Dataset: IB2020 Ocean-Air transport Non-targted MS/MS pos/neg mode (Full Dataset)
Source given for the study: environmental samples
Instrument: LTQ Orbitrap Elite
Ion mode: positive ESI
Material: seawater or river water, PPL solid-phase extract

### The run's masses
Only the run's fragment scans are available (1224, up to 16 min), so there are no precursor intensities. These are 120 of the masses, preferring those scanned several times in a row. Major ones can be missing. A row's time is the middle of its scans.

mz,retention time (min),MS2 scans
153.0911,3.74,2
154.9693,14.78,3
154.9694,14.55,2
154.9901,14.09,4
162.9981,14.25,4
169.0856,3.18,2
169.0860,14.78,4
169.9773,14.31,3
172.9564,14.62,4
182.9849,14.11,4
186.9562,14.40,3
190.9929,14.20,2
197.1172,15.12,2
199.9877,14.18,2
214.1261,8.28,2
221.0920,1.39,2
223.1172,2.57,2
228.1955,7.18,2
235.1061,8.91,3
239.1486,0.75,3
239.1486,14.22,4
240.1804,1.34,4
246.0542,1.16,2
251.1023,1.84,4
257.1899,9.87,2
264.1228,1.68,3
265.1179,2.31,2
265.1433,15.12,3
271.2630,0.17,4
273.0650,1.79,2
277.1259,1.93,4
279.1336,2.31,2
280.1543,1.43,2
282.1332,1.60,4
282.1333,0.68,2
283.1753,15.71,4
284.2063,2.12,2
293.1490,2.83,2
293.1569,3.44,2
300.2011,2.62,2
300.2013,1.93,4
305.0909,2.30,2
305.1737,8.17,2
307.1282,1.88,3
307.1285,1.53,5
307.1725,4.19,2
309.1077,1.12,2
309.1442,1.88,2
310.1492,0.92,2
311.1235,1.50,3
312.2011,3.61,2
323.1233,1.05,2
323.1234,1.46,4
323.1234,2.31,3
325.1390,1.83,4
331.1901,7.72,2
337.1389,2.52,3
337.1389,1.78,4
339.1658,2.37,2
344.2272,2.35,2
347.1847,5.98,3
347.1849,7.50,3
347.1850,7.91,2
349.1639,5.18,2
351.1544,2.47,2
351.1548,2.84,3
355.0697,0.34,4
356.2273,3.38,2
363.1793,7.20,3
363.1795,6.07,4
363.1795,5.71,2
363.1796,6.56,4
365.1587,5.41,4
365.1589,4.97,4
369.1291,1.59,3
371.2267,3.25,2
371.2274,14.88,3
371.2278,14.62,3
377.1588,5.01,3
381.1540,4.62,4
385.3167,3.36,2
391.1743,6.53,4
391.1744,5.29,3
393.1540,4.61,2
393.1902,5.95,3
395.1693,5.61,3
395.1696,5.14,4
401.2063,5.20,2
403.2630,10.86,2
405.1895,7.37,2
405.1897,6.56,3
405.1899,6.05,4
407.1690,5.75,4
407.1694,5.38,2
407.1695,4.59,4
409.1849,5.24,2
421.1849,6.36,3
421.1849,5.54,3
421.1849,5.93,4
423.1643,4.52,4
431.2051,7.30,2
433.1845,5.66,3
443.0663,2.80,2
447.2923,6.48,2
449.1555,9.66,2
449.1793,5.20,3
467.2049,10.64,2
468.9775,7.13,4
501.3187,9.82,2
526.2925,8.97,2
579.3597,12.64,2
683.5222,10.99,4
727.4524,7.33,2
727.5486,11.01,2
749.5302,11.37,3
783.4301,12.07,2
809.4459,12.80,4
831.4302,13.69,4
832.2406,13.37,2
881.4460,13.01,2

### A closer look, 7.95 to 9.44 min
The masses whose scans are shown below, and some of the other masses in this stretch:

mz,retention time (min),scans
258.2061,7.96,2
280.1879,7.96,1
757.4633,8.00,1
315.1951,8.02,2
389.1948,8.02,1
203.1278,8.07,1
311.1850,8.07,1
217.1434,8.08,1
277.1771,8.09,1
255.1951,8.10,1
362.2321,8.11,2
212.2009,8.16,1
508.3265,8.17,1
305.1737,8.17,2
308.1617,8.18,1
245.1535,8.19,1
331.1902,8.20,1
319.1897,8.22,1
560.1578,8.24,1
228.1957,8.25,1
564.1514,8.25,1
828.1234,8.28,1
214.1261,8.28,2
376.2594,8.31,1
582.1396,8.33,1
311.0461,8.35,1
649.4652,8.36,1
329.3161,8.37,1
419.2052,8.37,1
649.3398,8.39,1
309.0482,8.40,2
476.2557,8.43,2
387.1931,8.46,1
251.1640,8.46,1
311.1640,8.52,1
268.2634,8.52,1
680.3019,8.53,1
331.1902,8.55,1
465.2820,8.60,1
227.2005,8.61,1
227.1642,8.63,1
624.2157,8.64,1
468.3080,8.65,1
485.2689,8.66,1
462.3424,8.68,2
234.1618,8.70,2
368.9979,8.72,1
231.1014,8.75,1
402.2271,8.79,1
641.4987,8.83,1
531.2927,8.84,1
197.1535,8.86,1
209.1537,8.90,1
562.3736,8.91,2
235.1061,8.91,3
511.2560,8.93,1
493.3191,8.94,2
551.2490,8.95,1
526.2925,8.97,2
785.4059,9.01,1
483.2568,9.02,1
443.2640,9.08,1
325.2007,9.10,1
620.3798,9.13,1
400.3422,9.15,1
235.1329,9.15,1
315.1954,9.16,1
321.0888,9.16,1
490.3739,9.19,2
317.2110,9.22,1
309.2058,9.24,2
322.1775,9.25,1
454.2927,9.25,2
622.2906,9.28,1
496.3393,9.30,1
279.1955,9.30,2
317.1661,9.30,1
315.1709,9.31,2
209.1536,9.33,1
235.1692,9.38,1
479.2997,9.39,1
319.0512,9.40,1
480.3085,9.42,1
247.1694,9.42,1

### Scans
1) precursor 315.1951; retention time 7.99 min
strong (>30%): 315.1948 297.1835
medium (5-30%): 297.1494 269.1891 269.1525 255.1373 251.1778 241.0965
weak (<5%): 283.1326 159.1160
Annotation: Ion formula C20H27O3+; adduct and structure open. (p = 1.00).
Peak assignments: m/z 159.1160 C12H15+; m/z 251.1778 C19H23+ (loss of CH2O2 + H2O); m/z 255.1373 C17H19O2+ (loss of C3H8O); m/z 269.1525 C18H21O2+ (loss of C2H6O); m/z 269.1891 C19H25O+ (loss of CH2O2); m/z 297.1835 C20H25O2+ (loss of H2O); m/z 315.1948 C20H27O3+ (precursor)

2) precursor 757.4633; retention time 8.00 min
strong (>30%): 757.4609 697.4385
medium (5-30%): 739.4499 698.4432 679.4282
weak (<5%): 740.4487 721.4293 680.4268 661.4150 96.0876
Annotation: Ion formula probably C42H65N2O10+. This scan alone may not settle the call. (p = 0.86).
Peak assignments: m/z 679.4282 C40H59N2O7+ (loss of C2H6O3); m/z 697.4385 C40H61N2O8+ (loss of C2H4O2); m/z 739.4499 C42H63N2O9+ (loss of H2O); m/z 757.4609 C42H65N2O10+ (precursor)

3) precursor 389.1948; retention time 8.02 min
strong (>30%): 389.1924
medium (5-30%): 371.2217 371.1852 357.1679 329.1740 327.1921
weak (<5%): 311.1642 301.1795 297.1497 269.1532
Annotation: Ion formula probably C22H29O6+. (p = 0.87).
Peak assignments: m/z 269.1532 C18H21O2+; m/z 329.1740 C20H25O4+ (loss of C2H4O2); m/z 357.1679 C21H25O5+ (loss of CH4O); m/z 389.1924 C22H29O6+ (precursor)
Candidates for C22H28O6 [M+H]+, with the chance of each: 10% Quassin, COC1=CC(C)C2CC3OC(=O)CC4C(C)=C(OC)C(=O)C(C2(C)C1=O)C34C; 90% something else

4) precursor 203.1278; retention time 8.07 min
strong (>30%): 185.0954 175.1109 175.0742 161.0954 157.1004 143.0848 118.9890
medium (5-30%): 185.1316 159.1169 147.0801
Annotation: Ion formula C10H19O4+; adduct and structure open. May be an in-source fragment.

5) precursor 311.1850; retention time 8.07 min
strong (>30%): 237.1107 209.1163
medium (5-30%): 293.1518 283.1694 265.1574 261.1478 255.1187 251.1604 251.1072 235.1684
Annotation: Ion formula probably C17H27O5+. This scan alone may not settle the call. (p = 0.81).
Peak assignments: m/z 209.1163 C12H17O3+; m/z 235.1684 C15H23O2+ (loss of C2H4O3); m/z 237.1107 C13H17O4+ (loss of C4H10O); m/z 261.1478 C16H21O3+

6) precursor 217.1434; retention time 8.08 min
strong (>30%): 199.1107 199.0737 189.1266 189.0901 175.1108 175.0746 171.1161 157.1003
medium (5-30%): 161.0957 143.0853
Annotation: Ion formula C11H21O4+; adduct and structure open. This scan alone may not settle the call.

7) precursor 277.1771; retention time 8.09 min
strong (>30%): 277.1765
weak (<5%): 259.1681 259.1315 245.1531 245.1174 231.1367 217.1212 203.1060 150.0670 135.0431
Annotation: Ion formula C15H26NaO3+; adduct and structure open. Another ion of the same compound would help confirm this.

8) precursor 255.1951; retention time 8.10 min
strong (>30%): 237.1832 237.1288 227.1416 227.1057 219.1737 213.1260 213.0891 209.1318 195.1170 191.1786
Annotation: Ion formula C15H27O3+; adduct and structure open. This scan alone may not settle the call.

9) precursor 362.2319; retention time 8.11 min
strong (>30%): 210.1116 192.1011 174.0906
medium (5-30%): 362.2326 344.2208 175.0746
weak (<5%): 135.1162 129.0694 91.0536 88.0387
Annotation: C21H32NO4+; most likely C21H31NO4 as [M+H]+. No structure assigned. (p = 0.72).
Peak assignments: m/z 129.0694 C10H9+; m/z 174.0906 C11H12NO+; m/z 175.0746 C11H11O2+; m/z 192.1011 C11H14NO2+; m/z 210.1116 C11H16NO3+; m/z 344.2208 C21H30NO3+ (loss of H2O); m/z 362.2326 C21H32NO4+ (precursor)

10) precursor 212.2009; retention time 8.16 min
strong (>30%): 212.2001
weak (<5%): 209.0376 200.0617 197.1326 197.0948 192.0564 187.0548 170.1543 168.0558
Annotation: Ion formula probably C13H26NO+. This scan alone may not settle the call.

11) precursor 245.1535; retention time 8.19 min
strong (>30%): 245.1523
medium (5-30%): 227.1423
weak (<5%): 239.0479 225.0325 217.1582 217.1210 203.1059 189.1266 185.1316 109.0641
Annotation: Ion formula C16H21O2+; adduct and structure open. (p = 1.00).
Peak assignments: m/z 109.0641 C7H9O+; m/z 185.1316 C14H17+ (loss of C2H4O2); m/z 189.1266 C13H17O+ (loss of C3H4O); m/z 203.1059 C13H15O2+ (loss of C3H6); m/z 217.1210 C14H17O2+ (loss of C2H4); m/z 217.1582 C15H21O+ (loss of CO); m/z 227.1423 C16H19O+ (loss of H2O); m/z 245.1523 C16H21O2+ (precursor)

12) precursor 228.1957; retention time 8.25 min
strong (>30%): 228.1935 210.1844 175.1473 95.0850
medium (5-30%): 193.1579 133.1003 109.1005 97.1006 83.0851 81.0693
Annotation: Ion formula C13H26NO2+; adduct and structure open. (p = 1.00). Class: Fatty Acyls.
Peak assignments: m/z 81.0693 C6H9+; m/z 83.0851 C6H11+; m/z 95.0850 C7H11+; m/z 97.1006 C7H13+; m/z 109.1005 C8H13+; m/z 133.1003 C10H13+; m/z 175.1473 C13H19+ (loss of 2 H2O + NH3); m/z 193.1579 C13H21O+ (loss of H2O + NH3); m/z 210.1844 C13H24NO+ (loss of H2O); m/z 228.1935 C13H26NO2+ (precursor)

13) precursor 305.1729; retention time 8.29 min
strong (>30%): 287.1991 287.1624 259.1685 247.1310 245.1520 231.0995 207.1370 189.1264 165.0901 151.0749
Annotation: Ion formula C18H25O4+; adduct and structure open. (p = 1.00).
Peak assignments: m/z 151.0749 C9H11O2+; m/z 165.0901 C10H13O2+; m/z 189.1264 C13H17O+; m/z 207.1370 C13H19O2+ (loss of C5H6O2); m/z 231.0995 C14H15O3+ (loss of C4H10O); m/z 245.1520 C16H21O2+ (loss of C2H4O2); m/z 247.1310 C15H19O3+ (loss of C3H6O); m/z 259.1685 C17H23O2+ (loss of CH2O2); m/z 287.1624 C18H23O3+ (loss of H2O)

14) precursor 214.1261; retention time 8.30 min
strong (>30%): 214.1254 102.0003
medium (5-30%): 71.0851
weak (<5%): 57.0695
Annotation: C11H19NOS, seen as [M+H]+; assigned to Octhilinone, CCCCCCCCn1sccc1=O. (p = 0.97).
Peak assignments: m/z 57.0695 C4H9+; m/z 71.0851 C5H11+; m/z 102.0003 C3H4NOS+; m/z 214.1254 C11H20NOS+ (precursor)
Candidates for C11H19NOS [M+H]+, with the chance of each: 97% Octhilinone, CCCCCCCCn1sccc1=O; 3% something else

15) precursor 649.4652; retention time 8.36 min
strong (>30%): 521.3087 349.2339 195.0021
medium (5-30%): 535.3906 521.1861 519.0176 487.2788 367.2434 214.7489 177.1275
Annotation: Ion formula probably C36H66NaO8+. Another ion of the same compound would help confirm this.

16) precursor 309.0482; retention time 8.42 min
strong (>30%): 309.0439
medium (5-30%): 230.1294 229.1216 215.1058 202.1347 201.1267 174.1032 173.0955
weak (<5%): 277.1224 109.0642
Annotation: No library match. No formula scored well.

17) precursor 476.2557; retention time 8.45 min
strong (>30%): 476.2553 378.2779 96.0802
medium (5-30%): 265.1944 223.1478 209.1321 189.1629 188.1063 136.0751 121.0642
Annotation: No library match. Tentative formulas, best first: C26H39NO5P+ 0.35. Mass differences fit H3PO4 to 378.2779. By mass alone: 136.0751 C8H10NO+, 121.0642 C8H9O+, 96.0802 C6H10N+.

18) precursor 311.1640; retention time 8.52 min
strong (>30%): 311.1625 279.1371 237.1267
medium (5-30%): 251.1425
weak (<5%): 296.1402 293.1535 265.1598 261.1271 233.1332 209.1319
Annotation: Ion formula C20H23O3+; adduct and structure open. (p = 1.00).
Peak assignments: m/z 237.1267 C17H17O+ (loss of C3H6O2); m/z 251.1425 C18H19O+ (loss of C2H4O2); m/z 279.1371 C19H19O2+ (loss of CH4O); m/z 311.1625 C20H23O3+ (precursor)

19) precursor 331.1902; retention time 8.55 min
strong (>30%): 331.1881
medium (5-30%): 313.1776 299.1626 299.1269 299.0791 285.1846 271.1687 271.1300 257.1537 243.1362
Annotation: Ion formula C20H27O4+; adduct and structure open. (p = 0.99).
Peak assignments: m/z 243.1362 C16H19O2+ (loss of C4H8O2); m/z 271.1687 C18H23O2+ (loss of C2H4O2); m/z 299.1626 C19H23O3+ (loss of CH4O); m/z 313.1776 C20H25O3+ (loss of H2O); m/z 331.1881 C20H27O4+ (precursor)

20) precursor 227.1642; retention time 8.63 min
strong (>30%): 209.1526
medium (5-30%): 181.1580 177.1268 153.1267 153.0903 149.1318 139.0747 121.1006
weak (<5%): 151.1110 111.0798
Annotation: Ion formula C13H23O3+; adduct and structure open. (p = 1.00).
Peak assignments: m/z 111.0798 C7H11O+; m/z 121.1006 C9H13+; m/z 139.0747 C8H11O2+ (loss of C5H12O); m/z 149.1318 C11H17+ (loss of C2H6O3); m/z 151.1110 C10H15O+ (loss of C3H8O2); m/z 153.0903 C9H13O2+ (loss of C4H10O); m/z 153.1267 C10H17O+ (loss of C3H6O2); m/z 177.1268 C12H17O+; m/z 181.1580 C12H21O+ (loss of CH2O2); m/z 209.1526 C13H21O2+ (loss of H2O)

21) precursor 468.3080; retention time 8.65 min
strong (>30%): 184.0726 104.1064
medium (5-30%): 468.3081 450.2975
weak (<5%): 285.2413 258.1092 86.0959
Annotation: Lipid: LPC 14:0 (C22H46NO7P, [M+H]+).
Peak assignments: m/z 104.1064 C5H14NO+; m/z 184.0726 C5H15NO4P+; m/z 468.3081 C22H47NO7P+ (precursor)

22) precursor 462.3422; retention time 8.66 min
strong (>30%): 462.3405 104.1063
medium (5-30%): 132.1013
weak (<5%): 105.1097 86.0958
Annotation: [M+H]+ of C24H47NO7; a weak lead is LDGCC 14:0, CCCCCCCCCCCCCC(=O)OCC(O)COC(OCC[N+](C)(C)C)C(=O)[O-] or something close to it. (p = 0.63).
Peak assignments: m/z 104.1063 C5H14NO+; m/z 132.1013 C6H14NO2+; m/z 462.3405 C24H48NO7+ (precursor)

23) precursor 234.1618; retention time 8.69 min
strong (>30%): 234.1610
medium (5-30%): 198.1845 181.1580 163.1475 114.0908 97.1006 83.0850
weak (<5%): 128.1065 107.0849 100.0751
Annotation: Ion formula probably C12H25ClNO+. (p = 0.79).
Peak assignments: m/z 83.0850 C6H11+; m/z 97.1006 C7H13+; m/z 100.0751 C5H10NO+; m/z 107.0849 C8H11+; m/z 114.0908 C6H12NO+; m/z 128.1065 C7H14NO+; m/z 198.1845 C12H24NO+ (loss of HCl); m/z 234.1610 C12H25ClNO+ (precursor)

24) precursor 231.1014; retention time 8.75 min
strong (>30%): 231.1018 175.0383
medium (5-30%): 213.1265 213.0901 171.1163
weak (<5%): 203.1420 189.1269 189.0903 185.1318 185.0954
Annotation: Ion formula C14H15O3+; adduct and structure open. (p = 1.00).
Peak assignments: m/z 175.0383 C10H7O3+ (loss of C4H8); m/z 185.0954 C13H13O+ (loss of CH2O2); m/z 189.0903 C12H13O2+ (loss of C2H2O); m/z 213.0901 C14H13O2+ (loss of H2O); m/z 231.1018 C14H15O3+ (precursor)

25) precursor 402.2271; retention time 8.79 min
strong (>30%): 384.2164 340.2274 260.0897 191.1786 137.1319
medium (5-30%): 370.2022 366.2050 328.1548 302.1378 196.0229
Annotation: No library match. No formula scored well. Mass differences fit 2 H2O to 366.2050. By mass alone: 137.1319 C10H17+.

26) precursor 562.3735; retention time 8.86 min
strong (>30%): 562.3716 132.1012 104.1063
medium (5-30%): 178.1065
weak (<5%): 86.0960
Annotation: [M+H]+ of C32H51NO7; a weak lead is LDGCC 22:6, CCC=CCC=CCC=CCC=CCC=CCC=CCCC(=O)OCC(O)COC(OCC[N+](C)(C)C)C(=O)[O-] or something close to it. (p = 0.66).
Peak assignments: m/z 104.1063 C5H14NO+; m/z 132.1012 C6H14NO2+; m/z 178.1065 C7H16NO4+; m/z 562.3716 C32H52NO7+ (precursor)

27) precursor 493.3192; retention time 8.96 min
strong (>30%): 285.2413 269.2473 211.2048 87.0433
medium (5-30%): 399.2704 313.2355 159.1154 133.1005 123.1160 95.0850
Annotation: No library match. Tentative formulas, best first: C25H49O7S+ 0.18. By mass alone: 133.1005 C10H13+, 123.1160 C9H15+, 95.0850 C7H11+, 87.0433 C4H7O2+.

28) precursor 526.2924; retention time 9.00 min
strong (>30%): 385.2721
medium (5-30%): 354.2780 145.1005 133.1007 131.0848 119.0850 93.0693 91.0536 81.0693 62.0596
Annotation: Level 3: LPE 22:6 | C27H44NO7P | [M+H]+.
Peak assignments: m/z 62.0596 C2H8NO+; m/z 81.0693 C6H9+; m/z 91.0536 C7H7+; m/z 93.0693 C7H9+; m/z 119.0850 C9H11+; m/z 131.0848 C10H11+; m/z 133.1007 C10H13+; m/z 145.1005 C11H13+; m/z 354.2780 C24H36NO+; m/z 385.2721 C25H37O3+

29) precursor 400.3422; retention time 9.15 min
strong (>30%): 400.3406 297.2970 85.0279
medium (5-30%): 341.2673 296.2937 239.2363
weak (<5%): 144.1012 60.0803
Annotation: Lipid: CAR 16:0 (C23H45NO4, [M+H]+).
Peak assignments: m/z 60.0803 C3H10N+; m/z 85.0279 C4H5O2+; m/z 144.1012 C7H14NO2+; m/z 239.2363 C16H31O+; m/z 296.2937 C19H38NO+; m/z 341.2673 C20H37O4+ (loss of C3H9N); m/z 400.3406 C23H46NO4+ (precursor)

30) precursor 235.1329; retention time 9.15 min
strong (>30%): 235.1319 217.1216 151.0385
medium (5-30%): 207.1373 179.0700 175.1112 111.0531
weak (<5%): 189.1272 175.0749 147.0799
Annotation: Ion formula C14H19O3+; adduct and structure open. (p = 1.00).
Peak assignments: m/z 151.0385 C8H7O3+ (loss of C6H12); m/z 175.0749 C11H11O2+ (loss of C3H8O); m/z 175.1112 C12H15O+ (loss of C2H4O2); m/z 179.0700 C10H11O3+ (loss of C4H8); m/z 189.1272 C13H17O+ (loss of CH2O2); m/z 207.1373 C13H19O2+ (loss of CO); m/z 217.1216 C14H17O2+ (loss of H2O); m/z 235.1319 C14H19O3+ (precursor)

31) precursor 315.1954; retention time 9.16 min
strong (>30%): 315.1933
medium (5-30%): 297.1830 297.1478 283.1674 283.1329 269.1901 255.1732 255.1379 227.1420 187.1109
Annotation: Ion formula C20H27O3+; adduct and structure open. (p = 0.99).
Peak assignments: m/z 187.1109 C13H15O+; m/z 227.1420 C16H19O+ (loss of C4H8O2); m/z 255.1732 C18H23O+ (loss of C2H4O2); m/z 283.1674 C19H23O2+ (loss of CH4O); m/z 297.1830 C20H25O2+ (loss of H2O); m/z 315.1933 C20H27O3+ (precursor)

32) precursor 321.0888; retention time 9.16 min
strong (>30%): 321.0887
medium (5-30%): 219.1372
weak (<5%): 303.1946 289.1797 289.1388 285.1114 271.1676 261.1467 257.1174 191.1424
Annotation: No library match. No formula scored well. Mass differences fit HCl to 285.1114.

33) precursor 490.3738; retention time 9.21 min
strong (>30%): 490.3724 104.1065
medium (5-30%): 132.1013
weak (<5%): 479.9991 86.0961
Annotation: Likely LDGCC 16:0, CCCCCCCCCCCCCCCC(=O)OCC(O)COC(OCC[N+](C)(C)C)C(=O)[O-] or a close isomer (C26H51NO7, [M+H]+). (p = 0.84).
Peak assignments: m/z 104.1065 C5H14NO+; m/z 132.1013 C6H14NO2+; m/z 490.3724 C26H52NO7+ (precursor)

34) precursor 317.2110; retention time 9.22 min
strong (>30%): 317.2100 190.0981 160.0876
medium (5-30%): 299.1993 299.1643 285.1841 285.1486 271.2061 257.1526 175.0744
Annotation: Ion formula C20H29O3+; adduct and structure open. (p = 1.00).
Peak assignments: m/z 160.0876 C11H12O+•; m/z 175.0744 C11H11O2+; m/z 190.0981 C12H14O2+•; m/z 257.1526 C17H21O2+ (loss of C3H8O); m/z 285.1841 C19H25O2+ (loss of CH4O); m/z 299.1993 C20H27O2+ (loss of H2O); m/z 317.2100 C20H29O3+ (precursor)

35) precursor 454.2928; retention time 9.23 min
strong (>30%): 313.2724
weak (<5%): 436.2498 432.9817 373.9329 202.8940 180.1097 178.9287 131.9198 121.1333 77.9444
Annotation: [M+H]+ of LPE 16:0, C21H44NO7P (rule-based lipid annotation).
Peak assignments: m/z 313.2724 C19H37O3+

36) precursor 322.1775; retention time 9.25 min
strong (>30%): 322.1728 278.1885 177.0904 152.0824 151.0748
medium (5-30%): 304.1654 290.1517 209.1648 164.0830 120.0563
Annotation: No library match. Tentative formulas, best first: C14H29NO5P+ 0.22. Mass differences fit H2O to 304.1654. By mass alone: 151.0748 C9H11O2+.

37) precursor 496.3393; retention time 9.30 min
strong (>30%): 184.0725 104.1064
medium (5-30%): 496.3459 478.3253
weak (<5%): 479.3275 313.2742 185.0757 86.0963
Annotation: [M+H]+ of LPC 16:0, C24H50NO7P (rule-based lipid annotation).
Peak assignments: m/z 104.1064 C5H14NO+; m/z 184.0725 C5H15NO4P+

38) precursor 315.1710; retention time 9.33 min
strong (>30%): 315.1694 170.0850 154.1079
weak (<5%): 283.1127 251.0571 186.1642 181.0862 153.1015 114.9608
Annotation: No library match. No formula scored well. By mass alone: 154.1079 C6H12N5+, 153.1015 C8H13N2O+.

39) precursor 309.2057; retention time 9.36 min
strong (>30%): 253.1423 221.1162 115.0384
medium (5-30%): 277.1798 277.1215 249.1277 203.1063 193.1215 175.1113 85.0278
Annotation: Ion formula C18H29O4+; adduct and structure open. (p = 0.99).
Peak assignments: m/z 85.0278 C4H5O2+; m/z 115.0384 C5H7O3+; m/z 175.1113 C12H15O+; m/z 193.1215 C12H17O2+; m/z 221.1162 C13H17O3+ (loss of C5H12O); m/z 253.1423 C14H21O4+ (loss of C4H8)

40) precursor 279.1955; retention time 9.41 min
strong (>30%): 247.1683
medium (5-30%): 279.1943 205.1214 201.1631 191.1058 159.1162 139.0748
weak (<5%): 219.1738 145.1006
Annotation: Ion formula C17H27O3+; adduct and structure open. (p = 1.00).
Peak assignments: m/z 139.0748 C8H11O2+; m/z 159.1162 C12H15+; m/z 191.1058 C12H15O2+ (loss of C5H12O); m/z 201.1631 C15H21+ (loss of C2H6O3); m/z 205.1214 C13H17O2+ (loss of C4H10O); m/z 247.1683 C16H23O2+ (loss of CH4O); m/z 279.1943 C17H27O3+ (precursor)

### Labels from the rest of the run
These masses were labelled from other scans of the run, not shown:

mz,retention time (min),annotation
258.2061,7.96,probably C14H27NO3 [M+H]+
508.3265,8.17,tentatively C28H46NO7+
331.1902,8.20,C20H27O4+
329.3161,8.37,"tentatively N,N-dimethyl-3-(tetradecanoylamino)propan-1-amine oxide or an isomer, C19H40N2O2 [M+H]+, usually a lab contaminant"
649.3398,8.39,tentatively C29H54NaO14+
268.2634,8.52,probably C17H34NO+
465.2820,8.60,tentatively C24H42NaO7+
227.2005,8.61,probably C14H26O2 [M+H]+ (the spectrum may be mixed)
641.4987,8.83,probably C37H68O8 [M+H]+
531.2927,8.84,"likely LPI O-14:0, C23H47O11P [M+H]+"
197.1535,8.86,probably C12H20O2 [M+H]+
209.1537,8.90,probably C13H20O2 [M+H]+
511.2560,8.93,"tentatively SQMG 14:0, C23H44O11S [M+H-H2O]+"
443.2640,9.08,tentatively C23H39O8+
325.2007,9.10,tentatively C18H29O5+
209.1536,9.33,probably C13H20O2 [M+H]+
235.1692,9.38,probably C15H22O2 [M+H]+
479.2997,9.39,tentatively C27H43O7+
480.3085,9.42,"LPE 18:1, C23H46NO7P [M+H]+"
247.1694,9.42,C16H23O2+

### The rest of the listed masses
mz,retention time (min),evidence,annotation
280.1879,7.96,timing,probably [M+Na]+ of the molecule that gives 258.2061 (C14H27NO3)
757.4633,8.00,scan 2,tentatively C42H65N2O10+
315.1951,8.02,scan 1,C20H27O3+
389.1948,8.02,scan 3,tentatively C22H29O6+
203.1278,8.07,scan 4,probably C10H19O4+
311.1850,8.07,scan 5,tentatively C17H27O5+
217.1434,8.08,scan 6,probably C11H21O4+
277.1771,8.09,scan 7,probably C15H26NaO3+
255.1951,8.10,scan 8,probably C15H27O3+
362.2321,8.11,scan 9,probably C21H31NO4 [M+H]+
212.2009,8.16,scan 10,tentatively C13H26NO+
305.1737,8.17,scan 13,C18H25O4+
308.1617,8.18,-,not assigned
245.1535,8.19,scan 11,C16H21O2+
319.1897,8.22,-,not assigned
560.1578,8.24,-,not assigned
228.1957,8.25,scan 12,C13H26NO2+
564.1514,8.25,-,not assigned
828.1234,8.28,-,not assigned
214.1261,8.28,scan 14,"Octhilinone, C11H19NOS [M+H]+, usually a lab contaminant"
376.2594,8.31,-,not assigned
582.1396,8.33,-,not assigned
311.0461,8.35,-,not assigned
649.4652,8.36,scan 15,tentatively C36H66NaO8+
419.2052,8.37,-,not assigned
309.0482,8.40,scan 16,not assigned
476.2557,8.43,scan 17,not assigned
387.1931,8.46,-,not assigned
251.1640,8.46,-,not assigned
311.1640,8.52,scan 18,C20H23O3+
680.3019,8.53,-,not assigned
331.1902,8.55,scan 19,C20H27O4+
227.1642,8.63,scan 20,C13H23O3+
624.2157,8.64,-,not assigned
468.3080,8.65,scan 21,"LPC 14:0, C22H46NO7P [M+H]+"
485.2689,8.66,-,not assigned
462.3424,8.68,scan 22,"tentatively LDGCC 14:0 or an isomer, C24H47NO7 [M+H]+"
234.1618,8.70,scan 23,tentatively C12H25ClNO+
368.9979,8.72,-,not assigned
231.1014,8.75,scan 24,C14H15O3+
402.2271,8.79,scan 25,not assigned
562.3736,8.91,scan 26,"tentatively LDGCC 22:6 or an isomer, C32H51NO7 [M+H]+"
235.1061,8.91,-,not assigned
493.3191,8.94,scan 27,not assigned
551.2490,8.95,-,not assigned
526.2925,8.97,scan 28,"LPE 22:6, C27H44NO7P [M+H]+"
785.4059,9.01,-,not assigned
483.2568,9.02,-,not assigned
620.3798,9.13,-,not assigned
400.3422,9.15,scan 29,"CAR 16:0, C23H45NO4 [M+H]+"
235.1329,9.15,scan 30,C14H19O3+
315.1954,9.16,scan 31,C20H27O3+
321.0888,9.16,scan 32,not assigned
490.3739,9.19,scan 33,"likely LDGCC 16:0 or an isomer, C26H51NO7 [M+H]+"
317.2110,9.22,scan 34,C20H29O3+
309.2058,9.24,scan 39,C18H29O4+
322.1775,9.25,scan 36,not assigned
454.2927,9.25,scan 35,"LPE 16:0, C21H44NO7P [M+H]+"
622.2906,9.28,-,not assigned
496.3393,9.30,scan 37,"LPC 16:0, C24H50NO7P [M+H]+"
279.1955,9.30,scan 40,C17H27O3+
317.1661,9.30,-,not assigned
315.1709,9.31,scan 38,not assigned
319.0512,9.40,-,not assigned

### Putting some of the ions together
- At 7.96 min, 2 masses probably come from one molecule, C14H27NO3: 258.2061 [M+H]+ and 280.1879 [M+Na]+.